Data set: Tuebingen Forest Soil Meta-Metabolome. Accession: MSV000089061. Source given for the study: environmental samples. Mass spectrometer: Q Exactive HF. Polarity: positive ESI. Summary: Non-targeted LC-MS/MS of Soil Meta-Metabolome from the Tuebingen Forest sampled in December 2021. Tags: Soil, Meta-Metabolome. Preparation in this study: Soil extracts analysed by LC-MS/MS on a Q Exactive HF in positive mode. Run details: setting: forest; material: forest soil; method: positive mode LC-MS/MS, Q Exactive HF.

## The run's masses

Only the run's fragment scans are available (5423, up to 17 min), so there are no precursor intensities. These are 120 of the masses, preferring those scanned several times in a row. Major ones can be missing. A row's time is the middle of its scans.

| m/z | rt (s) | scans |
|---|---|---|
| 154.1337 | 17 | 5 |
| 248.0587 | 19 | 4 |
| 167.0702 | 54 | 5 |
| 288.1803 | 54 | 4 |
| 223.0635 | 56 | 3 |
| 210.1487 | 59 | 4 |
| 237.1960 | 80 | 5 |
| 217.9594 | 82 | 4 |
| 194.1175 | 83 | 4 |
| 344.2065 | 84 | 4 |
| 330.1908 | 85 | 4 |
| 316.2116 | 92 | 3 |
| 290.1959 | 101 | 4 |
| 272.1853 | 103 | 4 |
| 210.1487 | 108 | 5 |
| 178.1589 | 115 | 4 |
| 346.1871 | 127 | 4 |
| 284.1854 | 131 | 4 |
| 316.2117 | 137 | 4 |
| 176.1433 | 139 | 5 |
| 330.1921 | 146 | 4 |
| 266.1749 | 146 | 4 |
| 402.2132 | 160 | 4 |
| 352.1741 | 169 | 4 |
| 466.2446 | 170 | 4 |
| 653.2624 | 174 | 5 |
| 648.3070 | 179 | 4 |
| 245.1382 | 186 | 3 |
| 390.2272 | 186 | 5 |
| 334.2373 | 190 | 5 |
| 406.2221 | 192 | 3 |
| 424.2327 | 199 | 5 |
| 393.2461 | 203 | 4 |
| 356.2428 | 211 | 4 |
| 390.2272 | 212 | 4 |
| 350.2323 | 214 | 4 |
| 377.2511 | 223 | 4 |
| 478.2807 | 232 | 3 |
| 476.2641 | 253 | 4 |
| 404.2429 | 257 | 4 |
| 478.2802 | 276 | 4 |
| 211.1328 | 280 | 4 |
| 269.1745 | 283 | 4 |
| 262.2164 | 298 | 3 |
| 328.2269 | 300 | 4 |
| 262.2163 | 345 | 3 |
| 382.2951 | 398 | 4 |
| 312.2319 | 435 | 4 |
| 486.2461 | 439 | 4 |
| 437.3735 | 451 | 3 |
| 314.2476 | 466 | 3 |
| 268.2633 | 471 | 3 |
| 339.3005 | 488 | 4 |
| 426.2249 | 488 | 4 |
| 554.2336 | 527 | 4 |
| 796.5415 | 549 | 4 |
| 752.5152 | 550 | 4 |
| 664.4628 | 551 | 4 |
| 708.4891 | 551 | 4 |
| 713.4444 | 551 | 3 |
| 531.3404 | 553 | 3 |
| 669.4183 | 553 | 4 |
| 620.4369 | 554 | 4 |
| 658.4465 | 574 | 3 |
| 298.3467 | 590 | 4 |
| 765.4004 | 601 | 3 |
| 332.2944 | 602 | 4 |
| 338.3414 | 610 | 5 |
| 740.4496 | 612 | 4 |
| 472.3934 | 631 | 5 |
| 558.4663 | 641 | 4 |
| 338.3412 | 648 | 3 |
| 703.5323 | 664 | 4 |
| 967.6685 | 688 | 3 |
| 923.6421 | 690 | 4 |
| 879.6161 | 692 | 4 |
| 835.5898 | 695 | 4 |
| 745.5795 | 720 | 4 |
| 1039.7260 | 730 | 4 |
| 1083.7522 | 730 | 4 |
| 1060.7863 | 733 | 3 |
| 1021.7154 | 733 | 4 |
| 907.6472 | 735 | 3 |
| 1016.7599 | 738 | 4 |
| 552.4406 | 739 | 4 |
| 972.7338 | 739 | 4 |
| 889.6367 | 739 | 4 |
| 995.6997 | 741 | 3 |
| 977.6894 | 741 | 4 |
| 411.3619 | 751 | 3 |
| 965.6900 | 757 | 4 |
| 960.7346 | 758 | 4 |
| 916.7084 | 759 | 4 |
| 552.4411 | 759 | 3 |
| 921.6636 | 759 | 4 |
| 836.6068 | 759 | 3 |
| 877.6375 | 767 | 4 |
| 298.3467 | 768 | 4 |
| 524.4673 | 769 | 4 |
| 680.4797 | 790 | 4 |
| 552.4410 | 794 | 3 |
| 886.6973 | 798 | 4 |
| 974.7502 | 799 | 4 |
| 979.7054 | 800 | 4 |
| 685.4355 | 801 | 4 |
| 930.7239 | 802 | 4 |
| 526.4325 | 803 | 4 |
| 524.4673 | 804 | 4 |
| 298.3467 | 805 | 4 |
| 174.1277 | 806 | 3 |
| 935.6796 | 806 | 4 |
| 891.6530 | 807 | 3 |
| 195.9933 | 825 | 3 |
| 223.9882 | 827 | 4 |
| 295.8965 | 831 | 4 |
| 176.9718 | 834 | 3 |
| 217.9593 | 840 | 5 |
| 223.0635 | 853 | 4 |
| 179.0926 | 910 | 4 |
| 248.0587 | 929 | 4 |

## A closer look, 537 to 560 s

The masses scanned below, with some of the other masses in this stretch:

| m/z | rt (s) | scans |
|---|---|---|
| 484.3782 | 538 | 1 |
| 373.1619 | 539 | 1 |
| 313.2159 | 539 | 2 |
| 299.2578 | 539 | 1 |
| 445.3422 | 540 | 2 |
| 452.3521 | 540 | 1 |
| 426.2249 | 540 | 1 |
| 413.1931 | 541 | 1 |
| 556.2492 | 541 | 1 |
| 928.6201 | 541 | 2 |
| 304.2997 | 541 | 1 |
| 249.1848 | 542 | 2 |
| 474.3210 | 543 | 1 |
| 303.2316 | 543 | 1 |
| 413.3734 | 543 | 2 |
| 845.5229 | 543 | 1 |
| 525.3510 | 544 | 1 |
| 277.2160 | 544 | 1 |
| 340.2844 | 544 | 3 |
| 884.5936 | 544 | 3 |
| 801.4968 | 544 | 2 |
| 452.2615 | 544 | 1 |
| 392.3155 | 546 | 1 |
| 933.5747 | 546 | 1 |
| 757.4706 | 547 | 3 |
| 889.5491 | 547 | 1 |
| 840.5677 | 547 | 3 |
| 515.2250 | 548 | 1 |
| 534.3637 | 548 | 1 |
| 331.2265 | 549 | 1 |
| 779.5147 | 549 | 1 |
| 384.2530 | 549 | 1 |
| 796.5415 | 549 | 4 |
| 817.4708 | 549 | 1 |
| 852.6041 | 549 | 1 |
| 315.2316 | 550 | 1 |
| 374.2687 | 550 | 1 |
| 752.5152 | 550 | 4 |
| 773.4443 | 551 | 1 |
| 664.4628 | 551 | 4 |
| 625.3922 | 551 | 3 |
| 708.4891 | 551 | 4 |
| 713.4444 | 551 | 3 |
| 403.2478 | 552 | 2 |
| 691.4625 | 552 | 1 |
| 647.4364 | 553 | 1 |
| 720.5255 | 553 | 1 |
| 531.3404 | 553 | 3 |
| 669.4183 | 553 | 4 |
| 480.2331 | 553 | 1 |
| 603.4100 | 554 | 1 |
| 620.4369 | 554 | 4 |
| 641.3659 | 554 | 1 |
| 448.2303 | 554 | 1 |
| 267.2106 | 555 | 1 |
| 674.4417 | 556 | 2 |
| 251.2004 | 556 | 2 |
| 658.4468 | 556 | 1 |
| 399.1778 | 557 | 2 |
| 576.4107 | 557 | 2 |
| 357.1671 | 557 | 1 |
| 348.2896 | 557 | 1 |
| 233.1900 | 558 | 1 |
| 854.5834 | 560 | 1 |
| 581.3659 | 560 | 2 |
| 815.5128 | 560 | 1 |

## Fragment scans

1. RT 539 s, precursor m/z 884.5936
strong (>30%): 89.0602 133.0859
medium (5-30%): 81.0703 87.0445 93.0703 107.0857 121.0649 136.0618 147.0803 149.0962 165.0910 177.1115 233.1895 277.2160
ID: By mass alone: 149.0962 C10H13O+, 147.0803 C10H11O+, 121.0649 C8H9O+, 107.0857 C8H11+, 93.0703 C7H9+, 89.0602 C4H9O2+, 87.0445 C4H7O2+, 81.0703 C6H9+. No formula scored well. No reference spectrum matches.

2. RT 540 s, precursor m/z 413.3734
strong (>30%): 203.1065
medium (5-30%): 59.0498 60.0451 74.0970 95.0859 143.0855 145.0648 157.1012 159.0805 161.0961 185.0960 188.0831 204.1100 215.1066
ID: Formula candidates: C24H49N2O3+, score 0.57. Top candidate: [M+H]+ of C24H48N2O3. Assuming C24H49N2O3+: peaks explained: 161.0961 C11H13O+, 159.0805 C11H11O+, 145.0648 C10H9O+, 143.0855 C11H11+, 95.0859 C7H11+, 74.0970 C4H12N+, 60.0451 C2H6NO+, 59.0498 C3H7O+. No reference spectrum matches.

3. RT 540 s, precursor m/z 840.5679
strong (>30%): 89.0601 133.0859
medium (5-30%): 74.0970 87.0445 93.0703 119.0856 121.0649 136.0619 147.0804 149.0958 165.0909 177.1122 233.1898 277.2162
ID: Likely formula C42H78O15 ([M+NH4]+, ion C42H82NO15+).
Peak formulas, by exact mass: 87.0445: C4H7O2+; 89.0601: C4H9O2+; 93.0703: C7H9+; 119.0856: C9H11+; 121.0649: C8H9O+; 147.0804: C10H11O+; 149.0958: C10H13O+; 165.0909: C10H13O2+; 177.1122: C8H17O4+; 233.1898: C16H25O+; 277.2162: C18H29O2+

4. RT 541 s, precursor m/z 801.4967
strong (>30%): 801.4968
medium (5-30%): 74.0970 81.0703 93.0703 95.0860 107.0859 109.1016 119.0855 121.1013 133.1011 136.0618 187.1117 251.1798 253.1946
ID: Best ion formula, uncertain: C40H74NaO14+. This ion alone may not settle the call.
Peak formulas, by exact mass: 81.0703: C6H9+; 93.0703: C7H9+; 95.0860: C7H11+; 107.0859: C8H11+; 109.1016: C8H13+; 119.0855: C9H11+; 187.1117: C13H15O+; 251.1798: C19H23+; 253.1946: C19H25+; 801.4968: C40H74NaO14+ precursor

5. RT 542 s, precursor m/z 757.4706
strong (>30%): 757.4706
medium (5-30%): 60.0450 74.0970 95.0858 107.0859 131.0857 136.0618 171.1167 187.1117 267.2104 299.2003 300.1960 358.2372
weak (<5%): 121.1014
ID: By mass alone: 107.0859 C8H11+, 95.0858 C7H11+, 74.0970 C4H12N+. No formula scored well. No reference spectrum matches.

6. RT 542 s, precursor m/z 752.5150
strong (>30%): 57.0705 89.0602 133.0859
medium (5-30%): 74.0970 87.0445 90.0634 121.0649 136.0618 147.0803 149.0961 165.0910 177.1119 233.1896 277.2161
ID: [M+NH4]+ of C38H70O13, probably CC(C)(C)CC(C)(C)c1ccc(OCCOCCOCCOCCOCCOCCOCCOCCOCCOCCOCCOCCO)cc1. Class: Benzene and substituted derivatives.
Structure candidates for C38H70O13 [M+NH4]+, most likely first: CC(C)(C)CC(C)(C)c1ccc(OCCOCCOCCOCCOCCOCCOCCOCCOCCOCCOCCOCCO)cc1 (0.74); CCCCCCCCc1ccc(OCCOCCOCCOCCOCCOCCOCCOCCOCCOCCOCCOCCO)cc1 (0.04); not listed (0.22)
Peak formulas, by exact mass: 57.0705: C4H9+ (*C(C)(C)C); 87.0445: C4H7O2+; 89.0602: C4H9O2+ (*CCOCCO); 121.0649: C8H9O+; 147.0803: C10H11O+; 149.0961: C10H13O+; 165.0910: C10H13O2+; 177.1119: C8H17O4+ (*CCOCCOCCOCCO); 233.1896: C16H25O+ (*CCOc1ccc(C(C)(C)CC(C)(C)C)cc1); 277.2161: C18H29O2+ (*CCOCCOc1ccc(C(C)(C)CC(C)(C)C)cc1)

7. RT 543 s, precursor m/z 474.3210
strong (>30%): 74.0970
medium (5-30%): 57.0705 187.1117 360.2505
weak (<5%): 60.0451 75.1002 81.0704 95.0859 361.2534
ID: Best ion formula, uncertain: C28H44NO5+.
Peak formulas, by exact mass: 57.0705: C4H9+; 74.0970: C4H12N+; 95.0859: C7H11+; 187.1117: C13H15O+

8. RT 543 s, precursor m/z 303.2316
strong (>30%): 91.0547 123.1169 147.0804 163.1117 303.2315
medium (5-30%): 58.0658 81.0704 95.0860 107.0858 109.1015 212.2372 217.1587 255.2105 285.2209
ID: Composition C20H31O2+; not identified further. Class: Prenol lipids.
Peak formulas, by exact mass: 81.0704: C6H9+; 91.0547: C7H7+; 95.0860: C7H11+; 107.0858: C8H11+; 109.1015: C8H13+; 147.0804: C10H11O+; 163.1117: C11H15O+; 217.1587: C15H21O+ (C5H10O lost); 255.2105: C19H27+ (CH4O2 lost); 285.2209: C20H29O+ (H2O lost); 303.2315: C20H31O2+ precursor

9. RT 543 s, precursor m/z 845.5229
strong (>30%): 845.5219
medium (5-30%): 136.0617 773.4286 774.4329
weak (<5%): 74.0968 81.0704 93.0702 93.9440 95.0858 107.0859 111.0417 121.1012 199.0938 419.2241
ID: Comes out with scan 3, and together they fit one molecule, C42H78O15, as [M+NH4]+ there and [M+Na]+ here. The ion is then C42H78NaO15+.
Peak formulas, by exact mass: 81.0704: C6H9+; 93.0702: C7H9+; 95.0858: C7H11+; 107.0859: C8H11+; 111.0417: C4H8NaO2+; 199.0938: C8H16NaO4+; 773.4286: C37H66NaO15+ (C5H12 lost); 845.5219: C42H78NaO15+ precursor

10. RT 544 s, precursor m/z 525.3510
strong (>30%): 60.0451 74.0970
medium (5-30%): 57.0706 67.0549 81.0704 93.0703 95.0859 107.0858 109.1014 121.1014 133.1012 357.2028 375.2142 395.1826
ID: By mass alone: 109.1014 C8H13+, 107.0858 C8H11+, 95.0859 C7H11+, 93.0703 C7H9+, 81.0704 C6H9+. No formula scored well. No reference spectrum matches.

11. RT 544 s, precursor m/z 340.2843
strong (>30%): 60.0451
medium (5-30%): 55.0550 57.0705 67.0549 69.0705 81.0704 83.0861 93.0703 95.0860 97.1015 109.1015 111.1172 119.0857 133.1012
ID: Composition C20H38NO3+; not identified further.
Peak formulas, by exact mass: 55.0550: C4H7+; 57.0705: C4H9+; 60.0451: C2H6NO+; 67.0549: C5H7+; 69.0705: C5H9+; 81.0704: C6H9+; 83.0861: C6H11+; 93.0703: C7H9+; 95.0860: C7H11+; 97.1015: C7H13+; 109.1015: C8H13+; 111.1172: C8H15+; 119.0857: C9H11+

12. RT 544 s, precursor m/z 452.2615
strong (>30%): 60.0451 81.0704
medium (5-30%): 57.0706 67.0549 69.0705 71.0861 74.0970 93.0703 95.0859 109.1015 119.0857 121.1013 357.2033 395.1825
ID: Best ion formula, uncertain: C22H39NNaO7+. This ion alone may not settle the call.
Peak formulas, by exact mass: 57.0706: C4H9+; 60.0451: C2H6NO+; 67.0549: C5H7+; 69.0705: C5H9+; 71.0861: C5H11+; 74.0970: C4H12N+; 81.0704: C6H9+; 93.0703: C7H9+; 95.0859: C7H11+; 109.1015: C8H13+; 119.0857: C9H11+

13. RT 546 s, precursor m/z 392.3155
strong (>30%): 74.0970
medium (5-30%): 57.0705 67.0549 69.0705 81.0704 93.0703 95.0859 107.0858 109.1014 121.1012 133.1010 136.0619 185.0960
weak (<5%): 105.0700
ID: Composition C24H42NO3+; not identified further.
Peak formulas, by exact mass: 57.0705: C4H9+; 67.0549: C5H7+; 69.0705: C5H9+; 81.0704: C6H9+; 93.0703: C7H9+; 95.0859: C7H11+; 105.0700: C8H9+; 107.0858: C8H11+; 109.1014: C8H13+; 185.0960: C13H13O+

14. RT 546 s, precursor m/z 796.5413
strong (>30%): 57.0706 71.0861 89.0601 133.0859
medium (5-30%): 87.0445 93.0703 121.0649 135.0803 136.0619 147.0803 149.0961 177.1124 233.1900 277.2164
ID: Likely formula C40H74O14 ([M+NH4]+, ion C40H78NO14+). Class: Benzene and substituted derivatives.
Structure candidates for C40H74O14 [M+NH4]+, most likely first: Triton X-100.13, CC(C)(C)CC(C)(C)c1ccc(OCCOCCOCCOCCOCCOCCOCCOCCOCCOCCOCCOCCOCCO)cc1 (0.48); CCCCCCCCc1ccc(OCCOCCOCCOCCOCCOCCOCCOCCOCCOCCOCCOCCOCCO)cc1 (0.15); not listed (0.37)
Peak formulas, by exact mass: 57.0706: C4H9+; 71.0861: C5H11+; 87.0445: C4H7O2+; 89.0601: C4H9O2+; 93.0703: C7H9+; 121.0649: C8H9O+; 135.0803: C9H11O+; 147.0803: C10H11O+; 149.0961: C10H13O+; 177.1124: C8H17O4+; 233.1900: C16H25O+; 277.2164: C18H29O2+

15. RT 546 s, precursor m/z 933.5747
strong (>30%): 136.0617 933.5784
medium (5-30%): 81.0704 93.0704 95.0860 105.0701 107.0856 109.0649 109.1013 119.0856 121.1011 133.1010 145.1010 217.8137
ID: Likely formula C46H86O17 ([M+Na]+, ion C46H86NaO17+). This ion alone may not settle the call.
Peak formulas, by exact mass: 81.0704: C6H9+; 93.0704: C7H9+; 95.0860: C7H11+; 105.0701: C8H9+; 107.0856: C8H11+; 109.0649: C7H9O+; 109.1013: C8H13+; 119.0856: C9H11+; 933.5784: C46H86NaO17+ precursor

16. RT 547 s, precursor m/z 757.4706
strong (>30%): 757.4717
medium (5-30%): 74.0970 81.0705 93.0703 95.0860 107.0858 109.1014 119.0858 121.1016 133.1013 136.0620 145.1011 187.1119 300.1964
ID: Comes out with scan 6, and the two masses fit one molecule, C38H70O13, as [M+NH4]+ there and [M+Na]+ here. Going by this scan only: By mass alone: 119.0858 C9H11+, 109.1014 C8H13+, 107.0858 C8H11+, 95.0860 C7H11+, 93.0703 C7H9+. No formula scored well. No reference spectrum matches.

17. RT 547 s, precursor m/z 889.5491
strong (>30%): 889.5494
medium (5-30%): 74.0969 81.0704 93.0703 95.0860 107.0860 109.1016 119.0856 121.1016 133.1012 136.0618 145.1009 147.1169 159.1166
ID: By mass alone: 119.0856 C9H11+, 109.1016 C8H13+, 107.0860 C8H11+, 95.0860 C7H11+, 93.0703 C7H9+, 81.0704 C6H9+, 74.0969 C4H12N+. No formula scored well. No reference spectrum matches.

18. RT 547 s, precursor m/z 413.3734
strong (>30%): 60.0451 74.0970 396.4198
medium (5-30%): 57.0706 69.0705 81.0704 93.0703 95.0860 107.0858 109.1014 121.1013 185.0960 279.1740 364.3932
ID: Best ion formula, uncertain: C24H49N2O3+. This ion alone may not settle the call.
Peak formulas, by exact mass: 57.0706: C4H9+; 60.0451: C2H6NO+; 69.0705: C5H9+; 74.0970: C4H12N+; 81.0704: C6H9+; 93.0703: C7H9+; 95.0860: C7H11+; 107.0858: C8H11+; 109.1014: C8H13+

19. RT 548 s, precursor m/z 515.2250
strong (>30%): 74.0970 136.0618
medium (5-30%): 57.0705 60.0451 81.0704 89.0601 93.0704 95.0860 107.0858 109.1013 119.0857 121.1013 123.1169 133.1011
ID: By mass alone: 119.0857 C9H11+, 109.1013 C8H13+, 107.0858 C8H11+, 95.0860 C7H11+, 93.0704 C7H9+, 89.0601 C4H9O2+, 81.0704 C6H9+. No formula scored well. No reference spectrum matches.

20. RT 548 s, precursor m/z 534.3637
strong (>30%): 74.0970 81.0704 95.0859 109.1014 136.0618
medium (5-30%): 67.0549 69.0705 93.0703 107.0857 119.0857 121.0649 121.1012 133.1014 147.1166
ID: By mass alone: 121.0649 C8H9O+, 119.0857 C9H11+, 109.1014 C8H13+, 107.0857 C8H11+, 95.0859 C7H11+, 93.0703 C7H9+, 81.0704 C6H9+, 74.0970 C4H12N+. No formula scored well. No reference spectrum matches.

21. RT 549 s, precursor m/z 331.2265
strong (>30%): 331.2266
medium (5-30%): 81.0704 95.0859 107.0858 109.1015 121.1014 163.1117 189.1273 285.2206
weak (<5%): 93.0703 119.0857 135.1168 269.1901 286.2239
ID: Likely formula C21H30O3 ([M+H]+, ion C21H31O3+). Class: Prenol lipids.
Peak formulas, by exact mass: 81.0704: C6H9+; 93.0703: C7H9+; 95.0859: C7H11+; 107.0858: C8H11+; 109.1015: C8H13+; 119.0857: C9H11+; 163.1117: C11H15O+; 189.1273: C13H17O+; 269.1901: C19H25O+ (C2H6O2 lost); 331.2266: C21H31O3+ precursor

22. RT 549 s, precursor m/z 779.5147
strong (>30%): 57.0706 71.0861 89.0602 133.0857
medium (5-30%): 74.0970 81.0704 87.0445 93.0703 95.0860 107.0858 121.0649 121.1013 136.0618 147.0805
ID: Comes out with scan 14, and together they fit one molecule, C40H74O14, as [M+NH4]+ there and [M+H]+ here. So this ion is probably C40H75O14+.
Peak formulas, by exact mass: 57.0706: C4H9+; 71.0861: C5H11+; 81.0704: C6H9+; 87.0445: C4H7O2+; 89.0602: C4H9O2+; 93.0703: C7H9+; 95.0860: C7H11+; 107.0858: C8H11+; 121.0649: C8H9O+; 147.0805: C10H11O+

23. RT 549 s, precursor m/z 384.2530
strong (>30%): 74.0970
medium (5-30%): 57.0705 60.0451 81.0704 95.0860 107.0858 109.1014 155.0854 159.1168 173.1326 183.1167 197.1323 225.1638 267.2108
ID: Best ion formula, uncertain: C24H34NO3+.
Peak formulas, by exact mass: 57.0705: C4H9+; 60.0451: C2H6NO+; 74.0970: C4H12N+; 81.0704: C6H9+; 95.0860: C7H11+; 107.0858: C8H11+; 109.1014: C8H13+; 155.0854: C12H11+; 183.1167: C14H15+; 197.1323: C15H17+; 225.1638: C17H21+; 267.2108: C20H27+

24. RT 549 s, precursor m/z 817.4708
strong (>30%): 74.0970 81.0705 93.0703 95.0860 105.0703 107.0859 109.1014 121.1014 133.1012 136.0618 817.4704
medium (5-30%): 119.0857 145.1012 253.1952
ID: Elutes with scan 14, and together they fit one molecule, C40H74O14, as [M+NH4]+ there and [M+K]+ here. That would make the ion C40H74KO14+.
Peak formulas, by exact mass: 81.0705: C6H9+; 93.0703: C7H9+; 95.0860: C7H11+; 105.0703: C8H9+; 107.0859: C8H11+; 109.1014: C8H13+; 119.0857: C9H11+; 253.1952: C19H25+; 817.4704: C40H74KO14+ precursor

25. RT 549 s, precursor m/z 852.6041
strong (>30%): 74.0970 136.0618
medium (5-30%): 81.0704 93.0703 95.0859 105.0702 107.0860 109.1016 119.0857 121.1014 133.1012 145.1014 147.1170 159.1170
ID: By mass alone: 119.0857 C9H11+, 109.1016 C8H13+, 107.0860 C8H11+, 105.0702 C8H9+, 95.0859 C7H11+, 93.0703 C7H9+, 81.0704 C6H9+. No formula scored well. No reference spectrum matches.

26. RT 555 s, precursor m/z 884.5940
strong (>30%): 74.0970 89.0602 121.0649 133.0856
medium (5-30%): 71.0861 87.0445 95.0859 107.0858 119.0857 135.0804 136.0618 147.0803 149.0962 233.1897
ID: By mass alone: 149.0962 C10H13O+, 147.0803 C10H11O+, 135.0804 C9H11O+, 121.0649 C8H9O+, 119.0857 C9H11+, 107.0858 C8H11+, 95.0859 C7H11+, 89.0602 C4H9O2+, 87.0445 C4H7O2+, 74.0970 C4H12N+. No formula scored well. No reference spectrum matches.

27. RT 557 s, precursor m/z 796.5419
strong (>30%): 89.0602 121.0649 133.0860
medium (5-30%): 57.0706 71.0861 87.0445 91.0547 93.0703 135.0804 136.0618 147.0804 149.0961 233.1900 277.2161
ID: [M+NH4]+ of C40H74O14; a weak lead is Triton X-100.13, CC(C)(C)CC(C)(C)c1ccc(OCCOCCOCCOCCOCCOCCOCCOCCOCCOCCOCCOCCOCCO)cc1 or something close to it.
Structure candidates for C40H74O14 [M+NH4]+, most likely first: Triton X-100.13, CC(C)(C)CC(C)(C)c1ccc(OCCOCCOCCOCCOCCOCCOCCOCCOCCOCCOCCOCCOCCO)cc1 (0.33); CCCCCCCCc1ccc(OCCOCCOCCOCCOCCOCCOCCOCCOCCOCCOCCOCCOCCO)cc1 (0.17); not listed (0.50)
Peak formulas, by exact mass: 57.0706: C4H9+; 71.0861: C5H11+; 87.0445: C4H7O2+; 89.0602: C4H9O2+; 91.0547: C7H7+; 93.0703: C7H9+; 121.0649: C8H9O+; 135.0804: C9H11O+; 147.0804: C10H11O+; 149.0961: C10H13O+; 233.1900: C16H25O+; 277.2161: C18H29O2+

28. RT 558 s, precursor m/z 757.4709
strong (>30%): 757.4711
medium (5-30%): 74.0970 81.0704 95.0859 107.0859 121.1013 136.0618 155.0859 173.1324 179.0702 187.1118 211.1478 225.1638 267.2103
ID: This mass peaks at the same time as that of scan 6, and together they fit one molecule, C38H70O13, as [M+NH4]+ there and [M+Na]+ here. [M+Na]+ of C38H70O13, probably CC(C)(C)CC(C)(C)c1ccc(OCCOCCOCCOCCOCCOCCOCCOCCOCCOCCOCCOCCO)cc1. Class: Benzene and substituted derivatives. This ion alone may not settle the call.
Peak formulas, by exact mass: 81.0704: C6H9+; 95.0859: C7H11+; 107.0859: C8H11+; 155.0859: C12H11+; 179.0702: C10H11O3+; 187.1118: C13H15O+; 211.1478: C16H19+; 225.1638: C17H21+; 267.2103: C20H27+; 757.4711: C38H70NaO13+ precursor

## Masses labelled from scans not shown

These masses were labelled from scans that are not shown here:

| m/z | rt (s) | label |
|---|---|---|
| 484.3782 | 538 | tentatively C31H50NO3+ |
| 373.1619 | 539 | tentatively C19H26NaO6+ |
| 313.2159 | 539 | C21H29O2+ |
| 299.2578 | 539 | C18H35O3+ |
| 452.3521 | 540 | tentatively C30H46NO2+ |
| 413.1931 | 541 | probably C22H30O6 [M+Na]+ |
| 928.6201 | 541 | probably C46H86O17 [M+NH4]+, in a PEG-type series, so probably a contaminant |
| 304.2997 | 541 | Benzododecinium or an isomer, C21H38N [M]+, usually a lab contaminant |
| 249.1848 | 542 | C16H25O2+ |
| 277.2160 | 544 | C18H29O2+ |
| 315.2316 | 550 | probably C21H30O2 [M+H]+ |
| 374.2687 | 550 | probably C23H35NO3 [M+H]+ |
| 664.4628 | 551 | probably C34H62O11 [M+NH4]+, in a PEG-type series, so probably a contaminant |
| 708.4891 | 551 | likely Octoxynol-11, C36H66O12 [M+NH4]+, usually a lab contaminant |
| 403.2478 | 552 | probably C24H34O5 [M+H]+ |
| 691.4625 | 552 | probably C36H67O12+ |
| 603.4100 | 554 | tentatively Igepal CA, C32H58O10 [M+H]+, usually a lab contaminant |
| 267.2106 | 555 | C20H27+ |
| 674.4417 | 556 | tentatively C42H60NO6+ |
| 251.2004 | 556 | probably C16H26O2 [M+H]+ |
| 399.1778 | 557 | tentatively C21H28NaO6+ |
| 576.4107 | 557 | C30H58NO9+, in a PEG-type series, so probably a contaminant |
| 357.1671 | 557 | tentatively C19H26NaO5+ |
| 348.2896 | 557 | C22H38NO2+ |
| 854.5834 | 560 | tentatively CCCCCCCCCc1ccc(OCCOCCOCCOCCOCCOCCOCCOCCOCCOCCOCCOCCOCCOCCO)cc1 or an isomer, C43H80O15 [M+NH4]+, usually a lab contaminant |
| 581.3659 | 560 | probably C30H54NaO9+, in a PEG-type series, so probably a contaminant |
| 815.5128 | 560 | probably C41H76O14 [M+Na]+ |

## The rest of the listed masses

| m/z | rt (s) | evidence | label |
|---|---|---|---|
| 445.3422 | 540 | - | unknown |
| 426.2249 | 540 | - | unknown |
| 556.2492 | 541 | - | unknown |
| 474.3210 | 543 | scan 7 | tentatively C28H44NO5+ |
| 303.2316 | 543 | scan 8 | C20H31O2+ |
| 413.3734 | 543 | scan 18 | tentatively C24H49N2O3+ |
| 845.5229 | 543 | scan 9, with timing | probably [M+Na]+ of the molecule that gives 840.5677 (C42H78O15), in a PEG-type series, so probably a contaminant |
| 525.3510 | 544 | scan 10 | unknown |
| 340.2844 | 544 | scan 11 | C20H38NO3+ |
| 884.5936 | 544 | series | likely a PEG-type polymer or detergent, one of a series 44.026 Da apart in neutral mass |
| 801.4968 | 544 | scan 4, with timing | probably [M+Na]+ of the molecule that gives 796.5415 (tentatively Triton X-100.13 or an isomer), usually a lab contaminant |
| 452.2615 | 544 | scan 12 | tentatively C22H39NNaO7+ |
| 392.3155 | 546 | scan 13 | C24H42NO3+ |
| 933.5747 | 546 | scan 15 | probably C46H86O17 [M+Na]+ |
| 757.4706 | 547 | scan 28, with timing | probably [M+Na]+ of the molecule that gives 752.5152 (C38H70O13), usually a lab contaminant |
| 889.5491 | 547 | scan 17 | unknown |
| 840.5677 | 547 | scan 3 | probably C42H78O15 [M+NH4]+, in a PEG-type series, so probably a contaminant |
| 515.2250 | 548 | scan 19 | unknown |
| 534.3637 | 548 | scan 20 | unknown |
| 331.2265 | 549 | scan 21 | probably C21H30O3 [M+H]+ |
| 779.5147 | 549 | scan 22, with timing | probably [M+H]+ of the molecule that gives 796.5415 (tentatively Triton X-100.13 or an isomer), usually a lab contaminant |
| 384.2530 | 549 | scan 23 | tentatively C24H34NO3+ |
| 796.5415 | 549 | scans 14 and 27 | tentatively Triton X-100.13 or an isomer, C40H74O14 [M+NH4]+, usually a lab contaminant |
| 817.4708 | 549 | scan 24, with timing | probably [M+K]+ of the molecule that gives 796.5415 (tentatively Triton X-100.13 or an isomer), usually a lab contaminant |
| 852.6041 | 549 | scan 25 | unknown |
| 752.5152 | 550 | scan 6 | likely CC(C)(C)CC(C)(C)c1ccc(OCCOCCOCCOCCOCCOCCOCCOCCOCCOCCOCCOCCO)cc1, C38H70O13 [M+NH4]+, usually a lab contaminant |
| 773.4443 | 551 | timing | probably [M+K]+ of the molecule that gives 752.5152 (C38H70O13), usually a lab contaminant |
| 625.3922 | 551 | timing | probably [M+Na]+ of the molecule that gives 603.4100 (tentatively Igepal CA), usually a lab contaminant |
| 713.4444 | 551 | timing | probably [M+Na]+ of the molecule that gives 708.4891 (likely Octoxynol-11), usually a lab contaminant |
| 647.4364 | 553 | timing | probably [M+H]+ of the molecule that gives 664.4628 (C34H62O11), in a PEG-type series, so probably a contaminant |
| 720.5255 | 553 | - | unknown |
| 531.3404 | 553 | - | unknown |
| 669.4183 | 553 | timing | probably [M+Na]+ of the molecule that gives 664.4628 (C34H62O11), in a PEG-type series, so probably a contaminant |
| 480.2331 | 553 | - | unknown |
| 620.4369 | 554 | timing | probably [M+NH4]+ of the molecule that gives 603.4100 (tentatively Igepal CA), usually a lab contaminant |
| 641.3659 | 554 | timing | probably [M+K]+ of the molecule that gives 603.4100 (tentatively Igepal CA), usually a lab contaminant |
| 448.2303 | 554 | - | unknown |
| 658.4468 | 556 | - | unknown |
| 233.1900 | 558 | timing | probably [M+H-H2O]+ of the molecule that gives 251.2004 (C16H26O2) |

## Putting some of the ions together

- At 547 s, 2 masses probably come from one molecule, C42H78O15, in a PEG-type series, so probably a contaminant: 840.5677 [M+NH4]+ and 845.5229 [M+Na]+.
- At 549 s, 4 masses probably come from one molecule, tentatively Triton X-100.13 or an isomer (C40H74O14), usually a lab contaminant: 796.5415 [M+NH4]+, 779.5147 [M+H]+, 801.4968 [M+Na]+ and 817.4708 [M+K]+.
- At 550 s, 3 masses probably come from one molecule, likely CC(C)(C)CC(C)(C)c1ccc(OCCOCCOCCOCCOCCOCCOCCOCCOCCOCCOCCOCCO)cc1 (C38H70O13), usually a lab contaminant: 752.5152 [M+NH4]+, 757.4706 [M+Na]+ and 773.4443 [M+K]+.
- At 551 s, 3 masses probably come from one molecule, C34H62O11, in a PEG-type series, so probably a contaminant: 664.4628 [M+NH4]+, 647.4364 [M+H]+ and 669.4183 [M+Na]+.
- At 551 s, 2 masses probably come from one molecule, likely Octoxynol-11 (C36H66O12), usually a lab contaminant: 708.4891 [M+NH4]+ and 713.4444 [M+Na]+.
- At 554 s, 4 masses probably come from one molecule, tentatively Igepal CA (C32H58O10), usually a lab contaminant: 603.4100 [M+H]+, 625.3922 [M+Na]+, 620.4369 [M+NH4]+ and 641.3659 [M+K]+.
- At 556 s, 2 masses probably come from one molecule, C16H26O2: 251.2004 [M+H]+ and 233.1900 [M+H-H2O]+.